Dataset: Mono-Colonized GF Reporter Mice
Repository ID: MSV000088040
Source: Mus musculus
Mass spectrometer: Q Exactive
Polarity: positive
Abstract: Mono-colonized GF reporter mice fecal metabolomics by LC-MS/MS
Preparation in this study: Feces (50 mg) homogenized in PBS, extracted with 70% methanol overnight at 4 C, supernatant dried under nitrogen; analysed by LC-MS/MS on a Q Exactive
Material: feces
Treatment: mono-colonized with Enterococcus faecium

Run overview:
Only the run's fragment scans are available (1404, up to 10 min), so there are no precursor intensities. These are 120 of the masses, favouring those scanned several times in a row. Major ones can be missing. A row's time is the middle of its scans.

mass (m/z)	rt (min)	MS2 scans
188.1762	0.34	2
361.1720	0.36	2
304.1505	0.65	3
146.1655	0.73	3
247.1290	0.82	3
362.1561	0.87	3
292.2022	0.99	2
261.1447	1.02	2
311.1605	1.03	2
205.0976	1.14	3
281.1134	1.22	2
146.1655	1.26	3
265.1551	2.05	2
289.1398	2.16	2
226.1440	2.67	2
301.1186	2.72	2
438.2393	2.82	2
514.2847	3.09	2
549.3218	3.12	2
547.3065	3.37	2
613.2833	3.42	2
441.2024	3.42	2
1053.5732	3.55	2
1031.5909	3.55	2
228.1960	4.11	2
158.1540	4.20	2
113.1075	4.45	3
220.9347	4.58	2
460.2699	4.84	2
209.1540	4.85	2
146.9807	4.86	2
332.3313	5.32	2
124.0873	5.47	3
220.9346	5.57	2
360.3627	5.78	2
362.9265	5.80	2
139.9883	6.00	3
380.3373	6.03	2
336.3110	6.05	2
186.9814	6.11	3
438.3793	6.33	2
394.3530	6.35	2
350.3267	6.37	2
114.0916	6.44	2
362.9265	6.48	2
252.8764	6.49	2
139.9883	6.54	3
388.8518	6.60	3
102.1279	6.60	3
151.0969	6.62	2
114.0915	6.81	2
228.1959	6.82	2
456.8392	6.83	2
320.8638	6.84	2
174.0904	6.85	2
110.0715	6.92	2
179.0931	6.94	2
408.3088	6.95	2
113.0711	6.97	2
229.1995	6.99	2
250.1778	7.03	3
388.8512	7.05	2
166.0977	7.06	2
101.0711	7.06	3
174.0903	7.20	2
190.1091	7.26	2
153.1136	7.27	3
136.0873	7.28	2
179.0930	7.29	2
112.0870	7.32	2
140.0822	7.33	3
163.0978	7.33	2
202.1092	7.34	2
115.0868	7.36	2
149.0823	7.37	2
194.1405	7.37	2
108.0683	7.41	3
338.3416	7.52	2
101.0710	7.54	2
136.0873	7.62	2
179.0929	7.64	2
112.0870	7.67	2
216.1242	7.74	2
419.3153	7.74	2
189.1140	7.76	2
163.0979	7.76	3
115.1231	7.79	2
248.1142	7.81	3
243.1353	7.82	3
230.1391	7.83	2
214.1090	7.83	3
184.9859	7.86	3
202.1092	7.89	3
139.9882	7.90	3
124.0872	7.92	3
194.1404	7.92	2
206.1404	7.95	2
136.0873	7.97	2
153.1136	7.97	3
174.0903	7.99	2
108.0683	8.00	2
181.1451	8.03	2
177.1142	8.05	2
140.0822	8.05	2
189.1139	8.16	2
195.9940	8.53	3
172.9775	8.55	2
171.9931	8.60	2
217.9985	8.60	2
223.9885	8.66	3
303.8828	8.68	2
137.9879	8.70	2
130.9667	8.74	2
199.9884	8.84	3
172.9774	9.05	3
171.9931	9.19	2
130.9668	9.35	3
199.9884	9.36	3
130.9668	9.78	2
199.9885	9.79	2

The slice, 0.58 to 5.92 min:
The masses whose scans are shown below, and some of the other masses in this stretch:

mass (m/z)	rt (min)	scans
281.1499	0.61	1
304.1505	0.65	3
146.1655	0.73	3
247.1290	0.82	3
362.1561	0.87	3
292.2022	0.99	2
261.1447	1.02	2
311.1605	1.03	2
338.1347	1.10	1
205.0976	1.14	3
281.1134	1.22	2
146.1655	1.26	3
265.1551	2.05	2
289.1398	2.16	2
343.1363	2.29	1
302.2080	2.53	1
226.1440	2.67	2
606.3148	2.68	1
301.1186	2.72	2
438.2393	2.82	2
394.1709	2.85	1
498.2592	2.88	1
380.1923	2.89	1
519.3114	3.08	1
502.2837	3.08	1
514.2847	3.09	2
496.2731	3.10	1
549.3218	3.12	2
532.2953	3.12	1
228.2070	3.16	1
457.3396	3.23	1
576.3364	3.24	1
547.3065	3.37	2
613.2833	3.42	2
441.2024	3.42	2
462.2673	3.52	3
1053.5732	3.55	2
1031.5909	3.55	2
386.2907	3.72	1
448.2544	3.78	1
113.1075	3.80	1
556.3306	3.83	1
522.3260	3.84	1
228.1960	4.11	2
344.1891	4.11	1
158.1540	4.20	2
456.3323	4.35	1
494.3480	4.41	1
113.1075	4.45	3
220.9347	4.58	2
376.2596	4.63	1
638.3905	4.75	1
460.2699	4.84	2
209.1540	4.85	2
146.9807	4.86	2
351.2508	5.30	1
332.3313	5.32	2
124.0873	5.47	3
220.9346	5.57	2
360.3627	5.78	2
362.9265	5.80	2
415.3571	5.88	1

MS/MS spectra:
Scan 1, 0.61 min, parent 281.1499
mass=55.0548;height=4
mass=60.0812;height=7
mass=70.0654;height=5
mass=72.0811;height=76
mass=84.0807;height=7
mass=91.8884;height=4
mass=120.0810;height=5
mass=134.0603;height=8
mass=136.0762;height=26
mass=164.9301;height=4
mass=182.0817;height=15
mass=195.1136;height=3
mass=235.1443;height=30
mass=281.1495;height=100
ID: Formula C14H20N2O4, ion [M+H]+. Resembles Val-Tyr (CC(C)C(N)C(=O)NC(Cc1ccc(O)cc1)C(=O)O) but not peak for peak; possibly an isomer.
Peaks: 55.0548 C4H7+; 72.0811 C4H10N+; 136.0762 C8H10NO+; 182.0817 C9H12NO3+ (loss of C5H9NO); 235.1443 C13H19N2O2+ (loss of CH2O2); 281.1495 precursor

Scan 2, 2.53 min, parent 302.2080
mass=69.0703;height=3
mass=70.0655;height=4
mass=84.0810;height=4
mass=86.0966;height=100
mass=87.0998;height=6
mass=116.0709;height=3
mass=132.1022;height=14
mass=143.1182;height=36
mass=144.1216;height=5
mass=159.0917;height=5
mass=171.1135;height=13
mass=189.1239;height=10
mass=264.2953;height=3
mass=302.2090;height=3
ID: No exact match. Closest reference: Leucylvaline, CC(C)CC(N)C(=O)NC(C(=O)O)C(C)C ([M+H]+ 231.1703), shifted by +71.0371 (+C3H5NO). (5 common, 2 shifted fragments) That gives C14H27N3O4 ([M+H]+). The link is tentative.
Peaks: 69.0703 C5H9+; 70.0655 C4H8N+; 86.0966 C5H12N+; 116.0709 C5H10NO2+; 132.1022 C6H14NO2+; 143.1182 C7H15N2O+; 189.1239 C8H17N2O3+; 302.2090 precursor

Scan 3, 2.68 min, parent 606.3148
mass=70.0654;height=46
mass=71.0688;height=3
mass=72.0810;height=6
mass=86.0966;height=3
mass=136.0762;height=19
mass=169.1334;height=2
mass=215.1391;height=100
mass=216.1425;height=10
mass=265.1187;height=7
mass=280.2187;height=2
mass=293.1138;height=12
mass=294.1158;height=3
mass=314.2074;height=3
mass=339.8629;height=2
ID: The ion is C29H44N5O9+. Likely class: Polypeptides.
Peaks: 70.0654 C4H8N+; 72.0810 C4H10N+; 136.0762 C8H10NO+; 215.1391 C10H19N2O3+; 265.1187 C13H17N2O4+; 293.1138 C14H17N2O5+

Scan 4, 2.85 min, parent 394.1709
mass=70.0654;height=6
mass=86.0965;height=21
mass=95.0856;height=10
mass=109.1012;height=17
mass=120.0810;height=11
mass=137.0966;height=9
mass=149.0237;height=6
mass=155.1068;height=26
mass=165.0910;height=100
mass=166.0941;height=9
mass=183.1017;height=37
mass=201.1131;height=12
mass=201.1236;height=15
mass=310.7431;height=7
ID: The ion is C16H28NO10+.
Peaks: 95.0856 C7H11+; 109.1012 C8H13+; 137.0966 C9H13O+; 149.0237 C8H5O3+; 155.1068 C9H15O2+; 165.0910 C10H13O2+; 183.1017 C10H15O3+; 201.1131 C10H17O4+

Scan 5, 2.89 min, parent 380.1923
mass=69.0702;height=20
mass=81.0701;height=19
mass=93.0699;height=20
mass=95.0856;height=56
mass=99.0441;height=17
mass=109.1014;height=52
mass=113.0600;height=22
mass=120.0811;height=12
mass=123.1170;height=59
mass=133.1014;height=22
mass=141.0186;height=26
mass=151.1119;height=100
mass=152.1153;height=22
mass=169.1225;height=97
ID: Ion C16H30NO9+, likely [M+NH4]+ of C16H26O9; structure open.
Peaks: 69.0702 C5H9+; 81.0701 C6H9+; 93.0699 C7H9+; 95.0856 C7H11+; 99.0441 C5H7O2+; 109.1014 C8H13+; 113.0600 C6H9O2+; 123.1170 C9H15+; 133.1014 C10H13+; 141.0186 C6H5O4+; 151.1119 C10H15O+; 169.1225 C10H17O2+

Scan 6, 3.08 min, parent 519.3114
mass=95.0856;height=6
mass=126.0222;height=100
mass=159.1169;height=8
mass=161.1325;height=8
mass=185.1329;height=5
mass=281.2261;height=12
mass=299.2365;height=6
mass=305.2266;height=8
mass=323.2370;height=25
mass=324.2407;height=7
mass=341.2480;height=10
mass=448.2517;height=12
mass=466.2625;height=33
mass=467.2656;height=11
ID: Ion C25H47N2O7S+, likely [M+NH4]+ of C25H43NO7S; structure open.
Peaks: 95.0856 C7H11+; 126.0222 C2H8NO3S+; 159.1169 C12H15+; 161.1325 C12H17+; 185.1329 C14H17+; 281.2261 C21H29+; 341.2480 C23H33O2+; 448.2517 C25H38NO4S+; 466.2625 C25H40NO5S+ (loss of 2 H2O + NH3)
Structure candidates for C25H43NO7S [M+NH4]+, most likely first: CC(CC(=O)NCCS(=O)(=O)O)C1CCC2C3C(O)C(O)C4CC(O)CCC4(C)C3CCC12C (in silico), p=0.10; CC(CC(=O)NCCS(=O)(=O)O)C1CCC2C3C(O)CC4CC(O)CCC4(C)C3CC(O)C12C, p=0.08; other, p=0.82

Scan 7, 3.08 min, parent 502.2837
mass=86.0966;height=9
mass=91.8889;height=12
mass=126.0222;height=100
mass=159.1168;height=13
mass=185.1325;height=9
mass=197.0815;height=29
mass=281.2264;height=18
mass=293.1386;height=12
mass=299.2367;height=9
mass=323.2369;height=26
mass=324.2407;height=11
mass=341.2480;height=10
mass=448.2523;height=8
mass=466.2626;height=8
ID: Elutes with scan 6, and the two masses fit one molecule, C25H43NO7S, as [M+NH4]+ there and [M+H]+ here. The ion is then C25H44NO7S+.
Peaks: 86.0966 C5H12N+; 126.0222 C2H8NO3S+; 159.1168 C12H15+; 185.1325 C14H17+; 197.0815 C10H13O4+; 293.1386 C16H21O5+; 299.2367 C21H31O+; 323.2369 C23H31O+; 341.2480 C23H33O2+; 448.2523 C25H38NO4S+ (loss of 3 H2O); 466.2626 C25H40NO5S+ (loss of 2 H2O)
Structure candidates for C25H43NO7S [M+H]+, most likely first: CC(CC(=O)NCCS(=O)(=O)O)C1CCC2C3C(O)C(O)C4CC(O)CCC4(C)C3CCC12C (in silico), p=0.15; other, p=0.85

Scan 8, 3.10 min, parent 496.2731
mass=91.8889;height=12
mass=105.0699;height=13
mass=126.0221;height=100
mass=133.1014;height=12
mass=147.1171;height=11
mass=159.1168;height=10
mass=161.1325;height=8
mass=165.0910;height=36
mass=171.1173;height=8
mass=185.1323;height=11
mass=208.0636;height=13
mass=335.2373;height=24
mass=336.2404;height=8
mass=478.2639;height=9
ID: The ion is C26H42NO6S+. Likely class: Steroids and steroid derivatives.
Peaks: 105.0699 C8H9+; 126.0221 C2H8NO3S+; 133.1014 C10H13+; 147.1171 C11H15+; 159.1168 C12H15+; 161.1325 C12H17+; 165.0910 C10H13O2+; 171.1173 C13H15+; 185.1323 C14H17+; 208.0636 C7H14NO4S+; 335.2373 C24H31O+; 478.2639 C26H40NO5S+ (loss of H2O)

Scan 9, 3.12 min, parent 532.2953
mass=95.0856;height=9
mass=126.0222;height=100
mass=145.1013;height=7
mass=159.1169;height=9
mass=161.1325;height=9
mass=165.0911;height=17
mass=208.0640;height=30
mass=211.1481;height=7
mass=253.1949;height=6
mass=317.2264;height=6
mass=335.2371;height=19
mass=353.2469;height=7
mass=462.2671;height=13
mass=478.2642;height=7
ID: Level 3: related to the [M+H]+ ion of (((3a,7a,22S)-3,7,22-trihydroxy-24-oxocholan-24-yl)amino)ethanesulfonic acid, CC(CC(O)C(=O)NCCS(=O)(=O)O)C1CCC2C3C(O)CC4CC(O)CCC4(C)C3CCC12C, with +O (+15.9949 Da). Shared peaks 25, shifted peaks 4. Formula C26H45NO8S, [M+H]+. The link is tentative.
Peaks: 95.0856 C7H11+; 126.0222 C2H8NO3S+; 145.1013 C11H13+; 159.1169 C12H15+; 161.1325 C12H17+; 165.0911 C10H13O2+; 208.0640 C7H14NO4S+; 211.1481 C16H19+; 335.2371 C24H31O+; 353.2469 C24H33O2+

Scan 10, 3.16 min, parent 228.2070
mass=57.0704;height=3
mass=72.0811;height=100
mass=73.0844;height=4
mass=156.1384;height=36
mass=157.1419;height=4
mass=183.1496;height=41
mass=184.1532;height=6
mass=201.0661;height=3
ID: The ion is C12H26N3O+.
Peaks: 72.0811 C4H10N+; 156.1384 C9H18NO+ (loss of C3H8N2); 183.1496 C10H19N2O+ (loss of C2H7N)

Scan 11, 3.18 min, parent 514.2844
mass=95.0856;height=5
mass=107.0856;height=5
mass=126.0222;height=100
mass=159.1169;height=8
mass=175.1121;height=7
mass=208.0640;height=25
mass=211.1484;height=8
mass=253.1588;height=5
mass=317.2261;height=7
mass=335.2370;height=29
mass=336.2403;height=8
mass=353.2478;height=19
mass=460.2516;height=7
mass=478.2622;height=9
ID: Appears at about the same time as scan 9, and together they fit one molecule, C26H45NO8S, as [M+H]+ there and [M+H-H2O]+ here. So this ion is probably C26H44NO7S+.
Peaks: 95.0856 C7H11+; 107.0856 C8H11+; 126.0222 C2H8NO3S+; 159.1169 C12H15+; 175.1121 C12H15O+; 208.0640 C7H14NO4S+; 211.1484 C16H19+; 253.1588 C18H21O+; 317.2261 C24H29+; 335.2370 C24H31O+; 353.2478 C24H33O2+; 460.2516 C26H38NO4S+ (loss of 3 H2O); 478.2622 C26H40NO5S+ (loss of 2 H2O)
Structure candidates for C26H43NO7S [M+H]+, most likely first: 7-oxo-taurodeoxycholate, CC(CCC(=O)NCCS(=O)(=O)O)C1CCC2C3C(=O)CC4CC(O)CCC4(C)C3CC(O)C12C, p=0.11; CC(CCC(=O)NCCS(=O)(=O)O)C1CCC2C3C(=O)C(O)C4CC(O)CCC4(C)C3CCC12C (in silico), p=0.06; other, p=0.83

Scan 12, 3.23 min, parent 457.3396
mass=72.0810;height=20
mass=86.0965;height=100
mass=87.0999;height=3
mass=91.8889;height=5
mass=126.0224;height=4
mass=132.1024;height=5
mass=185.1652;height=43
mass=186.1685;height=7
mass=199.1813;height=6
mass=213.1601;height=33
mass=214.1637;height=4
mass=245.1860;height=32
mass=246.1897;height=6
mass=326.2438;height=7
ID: Ion C23H45N4O5+, likely [M+H]+ of C23H44N4O5; structure open.
Peaks: 72.0810 C4H10N+; 86.0965 C5H12N+; 132.1024 C6H14NO2+; 185.1652 C10H21N2O+; 199.1813 C11H23N2O+; 213.1601 C11H21N2O2+; 245.1860 C12H25N2O3+; 326.2438 C17H32N3O3+

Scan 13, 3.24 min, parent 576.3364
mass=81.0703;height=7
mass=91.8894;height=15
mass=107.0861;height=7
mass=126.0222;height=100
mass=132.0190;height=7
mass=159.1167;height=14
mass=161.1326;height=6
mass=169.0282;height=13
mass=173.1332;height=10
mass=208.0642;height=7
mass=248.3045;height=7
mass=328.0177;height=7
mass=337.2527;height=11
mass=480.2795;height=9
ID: By mass alone: 173.1332 C13H17+, 161.1326 C12H17+, 159.1167 C12H15+, 107.0861 C8H11+, 81.0703 C6H9+.

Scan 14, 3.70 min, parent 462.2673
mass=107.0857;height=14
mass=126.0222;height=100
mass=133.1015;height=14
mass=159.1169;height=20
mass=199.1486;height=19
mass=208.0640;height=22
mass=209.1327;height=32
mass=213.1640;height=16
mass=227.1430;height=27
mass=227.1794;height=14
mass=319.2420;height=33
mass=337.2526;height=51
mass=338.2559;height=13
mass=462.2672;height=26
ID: Ion formula probably C26H40NO4S+. May be an in-source fragment.
Peaks: 107.0857 C8H11+; 126.0222 C2H8NO3S+; 133.1015 C10H13+; 159.1169 C12H15+; 199.1486 C15H19+; 208.0640 C7H14NO4S+; 209.1327 C16H17+; 213.1640 C16H21+; 227.1430 C16H19O+; 227.1794 C17H23+; 319.2420 C24H31+; 337.2526 C24H33O+; 462.2672 precursor

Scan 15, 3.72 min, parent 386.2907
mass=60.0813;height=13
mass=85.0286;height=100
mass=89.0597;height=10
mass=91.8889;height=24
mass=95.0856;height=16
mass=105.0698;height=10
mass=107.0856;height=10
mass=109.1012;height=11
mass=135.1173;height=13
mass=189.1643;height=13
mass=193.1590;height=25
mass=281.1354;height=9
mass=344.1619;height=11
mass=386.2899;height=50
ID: Level 3: CAR 14:1;O | C21H39NO5 | [M+H]+. Only the carbons, unsaturation and extra oxygens of the chain are known.
Peaks: 60.0813 C3H10N+; 85.0286 C4H5O2+; 95.0856 C7H11+; 105.0698 C8H9+; 107.0856 C8H11+; 109.1012 C8H13+; 135.1173 C10H15+; 189.1643 C14H21+; 193.1590 C13H21O+; 386.2899 precursor

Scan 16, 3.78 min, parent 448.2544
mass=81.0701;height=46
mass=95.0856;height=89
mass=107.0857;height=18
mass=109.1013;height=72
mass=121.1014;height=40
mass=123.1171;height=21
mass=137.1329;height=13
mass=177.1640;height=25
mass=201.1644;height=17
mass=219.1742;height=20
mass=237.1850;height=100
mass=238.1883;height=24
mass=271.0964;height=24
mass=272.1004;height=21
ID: Ion C21H38NO9+, likely [M+NH4]+ of C21H34O9; structure open.
Peaks: 81.0701 C6H9+; 95.0856 C7H11+; 107.0857 C8H11+; 109.1013 C8H13+; 121.1014 C9H13+; 123.1171 C9H15+; 137.1329 C10H17+; 177.1640 C13H21+; 201.1644 C15H21+; 219.1742 C15H23O+; 237.1850 C15H25O2+

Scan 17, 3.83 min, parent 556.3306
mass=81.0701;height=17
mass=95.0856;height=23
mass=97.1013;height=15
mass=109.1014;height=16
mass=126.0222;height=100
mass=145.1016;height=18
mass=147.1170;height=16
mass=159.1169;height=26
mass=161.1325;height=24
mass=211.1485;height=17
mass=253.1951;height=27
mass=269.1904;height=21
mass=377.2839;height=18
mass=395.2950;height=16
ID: Level 3: related to the [M+H-H2O]+ ion of (((3a,4b,7a)-3,4,7-trihydroxy-24-oxocholan-24-yl)amino)ethanesulfonic acid, CC(CCC(=O)NCCS(=O)(=O)O)C1CCC2C3C(O)CC4C(O)C(O)CCC4(C)C3CCC12C, with +C3H6O (+58.0419 Da). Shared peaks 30, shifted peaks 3. Ion formula C29H50NO7S+. Treat the relationship as a lead only.
Peaks: 81.0701 C6H9+; 95.0856 C7H11+; 109.1014 C8H13+; 126.0222 C2H8NO3S+; 145.1016 C11H13+; 147.1170 C11H15+; 159.1169 C12H15+; 161.1325 C12H17+; 211.1485 C16H19+; 269.1904 C19H25O+; 377.2839 C27H37O+; 395.2950 C27H39O2+

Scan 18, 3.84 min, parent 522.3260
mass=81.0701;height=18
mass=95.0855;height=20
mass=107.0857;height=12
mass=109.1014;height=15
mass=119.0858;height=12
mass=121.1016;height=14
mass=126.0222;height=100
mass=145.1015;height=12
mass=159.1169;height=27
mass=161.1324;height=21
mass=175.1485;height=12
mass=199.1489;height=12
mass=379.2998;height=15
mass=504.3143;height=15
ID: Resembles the [M+H-2H2O]+ spectrum of (((3a,4b,7a)-3,4,7-trihydroxy-24-oxocholan-24-yl)amino)ethanesulfonic acid (CC(CCC(=O)NCCS(=O)(=O)O)C1CCC2C3C(O)CC4C(O)C(O)CCC4(C)C3CCC12C, m/z 480.2778); the precursor differs by +C3H6. (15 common, 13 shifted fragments) That gives C29H48NO5S+. The scaffold is a hypothesis.
Peaks: 81.0701 C6H9+; 95.0855 C7H11+; 107.0857 C8H11+; 109.1014 C8H13+; 119.0858 C9H11+; 121.1016 C9H13+; 126.0222 C2H8NO3S+; 145.1015 C11H13+; 159.1169 C12H15+; 161.1324 C12H17+; 175.1485 C13H19+; 199.1489 C15H19+; 379.2998 C27H39O+

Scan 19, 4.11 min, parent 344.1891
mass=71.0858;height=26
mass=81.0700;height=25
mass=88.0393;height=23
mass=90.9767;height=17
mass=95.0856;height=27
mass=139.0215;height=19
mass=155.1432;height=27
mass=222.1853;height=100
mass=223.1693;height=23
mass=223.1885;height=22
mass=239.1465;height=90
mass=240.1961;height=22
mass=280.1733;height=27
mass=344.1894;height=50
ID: Ion C17H30NO4S+, likely [M+H]+ of C17H29NO4S; structure open. Likely class: Carboxylic acids and derivatives.
Peaks: 71.0858 C5H11+; 81.0700 C6H9+; 88.0393 C3H6NO2+; 95.0856 C7H11+; 139.0215 C7H7OS+; 155.1432 C10H19O+; 222.1853 C14H24NO+; 223.1693 C14H23O2+; 239.1465 C14H23OS+; 240.1961 C14H26NO2+; 280.1733 C16H26NOS+ (loss of CH2O2 + H2O); 344.1894 precursor

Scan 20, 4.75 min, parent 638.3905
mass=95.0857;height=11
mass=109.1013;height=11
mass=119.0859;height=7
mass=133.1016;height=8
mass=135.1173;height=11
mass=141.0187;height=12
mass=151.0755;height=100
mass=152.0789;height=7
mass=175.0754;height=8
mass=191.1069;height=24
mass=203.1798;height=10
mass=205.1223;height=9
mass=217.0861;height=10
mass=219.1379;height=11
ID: Ion C34H56NO10+, likely [M+NH4]+ of C34H52O10; structure open. Likely class: Prenol lipids.
Peaks: 95.0857 C7H11+; 109.1013 C8H13+; 119.0859 C9H11+; 133.1016 C10H13+; 135.1173 C10H15+; 141.0187 C6H5O4+; 151.0755 C9H11O2+; 175.0754 C11H11O2+; 191.1069 C12H15O2+; 203.1798 C15H23+; 205.1223 C13H17O2+; 217.0861 C13H13O3+; 219.1379 C14H19O2+

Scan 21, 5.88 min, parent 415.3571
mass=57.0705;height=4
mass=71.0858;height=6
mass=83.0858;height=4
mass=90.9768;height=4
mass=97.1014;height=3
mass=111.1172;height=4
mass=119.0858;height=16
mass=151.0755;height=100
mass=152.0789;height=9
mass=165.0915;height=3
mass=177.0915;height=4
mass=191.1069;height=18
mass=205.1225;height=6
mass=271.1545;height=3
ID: The ion is C28H47O2+.
Peaks: 57.0705 C4H9+; 71.0858 C5H11+; 119.0858 C9H11+; 151.0755 C9H11O2+; 191.1069 C12H15O2+; 205.1225 C13H17O2+
Structure candidates for C28H46O2 [M+H]+, most likely first: CC(C)=CCCC(C)CCCC(C)CCCC1(C)CCc2cc(O)c(C)c(C)c2O1, p=0.23; CC(=CCCC1(C)CCc2c(C)c(O)cc(C)c2O1)CCCC(C)CCCC(C)C, p=0.16; CC(=CCC1=C(C)C(=O)C=C(C)C1=O)CCCC(C)CCCC(C)CCCC(C)C, p=0.03; other, p=0.58

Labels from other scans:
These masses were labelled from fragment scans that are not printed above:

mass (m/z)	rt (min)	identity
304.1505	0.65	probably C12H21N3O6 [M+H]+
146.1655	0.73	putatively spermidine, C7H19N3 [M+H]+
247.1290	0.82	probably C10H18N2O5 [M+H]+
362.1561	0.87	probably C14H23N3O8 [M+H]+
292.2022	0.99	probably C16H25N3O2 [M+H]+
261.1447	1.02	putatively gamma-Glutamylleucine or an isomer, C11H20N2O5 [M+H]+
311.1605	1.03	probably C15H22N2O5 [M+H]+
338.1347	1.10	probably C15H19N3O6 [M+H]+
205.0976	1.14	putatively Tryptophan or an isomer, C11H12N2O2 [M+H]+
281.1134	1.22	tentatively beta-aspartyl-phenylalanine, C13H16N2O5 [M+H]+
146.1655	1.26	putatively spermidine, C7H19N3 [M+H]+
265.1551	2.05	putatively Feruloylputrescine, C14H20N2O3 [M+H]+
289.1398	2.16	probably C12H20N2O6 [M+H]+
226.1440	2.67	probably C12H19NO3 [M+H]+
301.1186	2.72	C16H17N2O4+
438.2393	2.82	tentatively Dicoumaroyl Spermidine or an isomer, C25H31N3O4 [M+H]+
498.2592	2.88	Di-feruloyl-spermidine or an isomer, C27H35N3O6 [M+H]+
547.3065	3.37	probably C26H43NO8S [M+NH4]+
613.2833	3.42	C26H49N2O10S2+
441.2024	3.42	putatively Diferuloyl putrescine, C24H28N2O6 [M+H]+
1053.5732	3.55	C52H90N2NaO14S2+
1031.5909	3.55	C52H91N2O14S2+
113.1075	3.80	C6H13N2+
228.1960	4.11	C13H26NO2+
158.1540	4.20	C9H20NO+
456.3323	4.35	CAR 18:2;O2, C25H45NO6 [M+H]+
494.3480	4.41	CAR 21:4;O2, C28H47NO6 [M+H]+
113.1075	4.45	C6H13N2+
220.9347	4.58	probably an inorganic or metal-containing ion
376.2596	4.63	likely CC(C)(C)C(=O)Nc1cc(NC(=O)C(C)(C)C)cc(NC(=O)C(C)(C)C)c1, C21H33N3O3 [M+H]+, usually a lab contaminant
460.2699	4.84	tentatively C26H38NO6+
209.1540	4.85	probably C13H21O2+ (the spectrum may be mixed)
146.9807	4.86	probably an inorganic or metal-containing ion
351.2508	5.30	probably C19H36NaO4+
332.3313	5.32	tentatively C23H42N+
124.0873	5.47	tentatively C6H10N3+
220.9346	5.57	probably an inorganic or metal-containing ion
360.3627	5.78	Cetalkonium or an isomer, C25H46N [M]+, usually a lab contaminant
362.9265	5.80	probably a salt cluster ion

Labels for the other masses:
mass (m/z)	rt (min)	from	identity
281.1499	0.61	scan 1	tentatively Val-Tyr or an isomer, C14H20N2O4 [M+H]+
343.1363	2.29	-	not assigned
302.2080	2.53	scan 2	probably C14H27N3O4 [M+H]+
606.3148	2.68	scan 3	C29H44N5O9+
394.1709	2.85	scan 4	C16H28NO10+
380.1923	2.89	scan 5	probably C16H26O9 [M+NH4]+
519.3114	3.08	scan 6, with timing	probably [M+NH4]+ of the molecule that gives 502.2837 (C25H43NO7S)
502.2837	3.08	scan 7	probably C25H43NO7S [M+H]+
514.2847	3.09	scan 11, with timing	probably [M+H-H2O]+ of the molecule that gives 532.2953 (C26H45NO8S)
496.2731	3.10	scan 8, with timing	probably [M+H-2H2O]+ of the molecule that gives 532.2953 (C26H45NO8S)
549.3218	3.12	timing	probably [M+NH4]+ of the molecule that gives 532.2953 (C26H45NO8S)
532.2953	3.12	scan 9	probably C26H45NO8S [M+H]+
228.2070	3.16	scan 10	C12H26N3O+
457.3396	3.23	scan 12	probably C23H44N4O5 [M+H]+
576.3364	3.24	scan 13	not assigned
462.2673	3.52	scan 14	tentatively C26H40NO4S+
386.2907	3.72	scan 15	CAR 14:1;O, C21H39NO5 [M+H]+
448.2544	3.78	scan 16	probably C21H34O9 [M+NH4]+
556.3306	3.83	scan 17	C29H50NO7S+
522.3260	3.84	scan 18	C29H48NO5S+
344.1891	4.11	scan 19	probably C17H29NO4S [M+H]+
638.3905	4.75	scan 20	probably C34H52O10 [M+NH4]+
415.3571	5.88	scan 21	C28H47O2+

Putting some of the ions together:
- At 3.08 min, 2 masses probably come from one molecule, C25H43NO7S: 502.2837 [M+H]+ and 519.3114 [M+NH4]+.
- At 3.12 min, 4 masses probably come from one molecule, C26H45NO8S: 532.2953 [M+H]+, 549.3218 [M+NH4]+, 514.2847 [M+H-H2O]+ and 496.2731 [M+H-2H2O]+.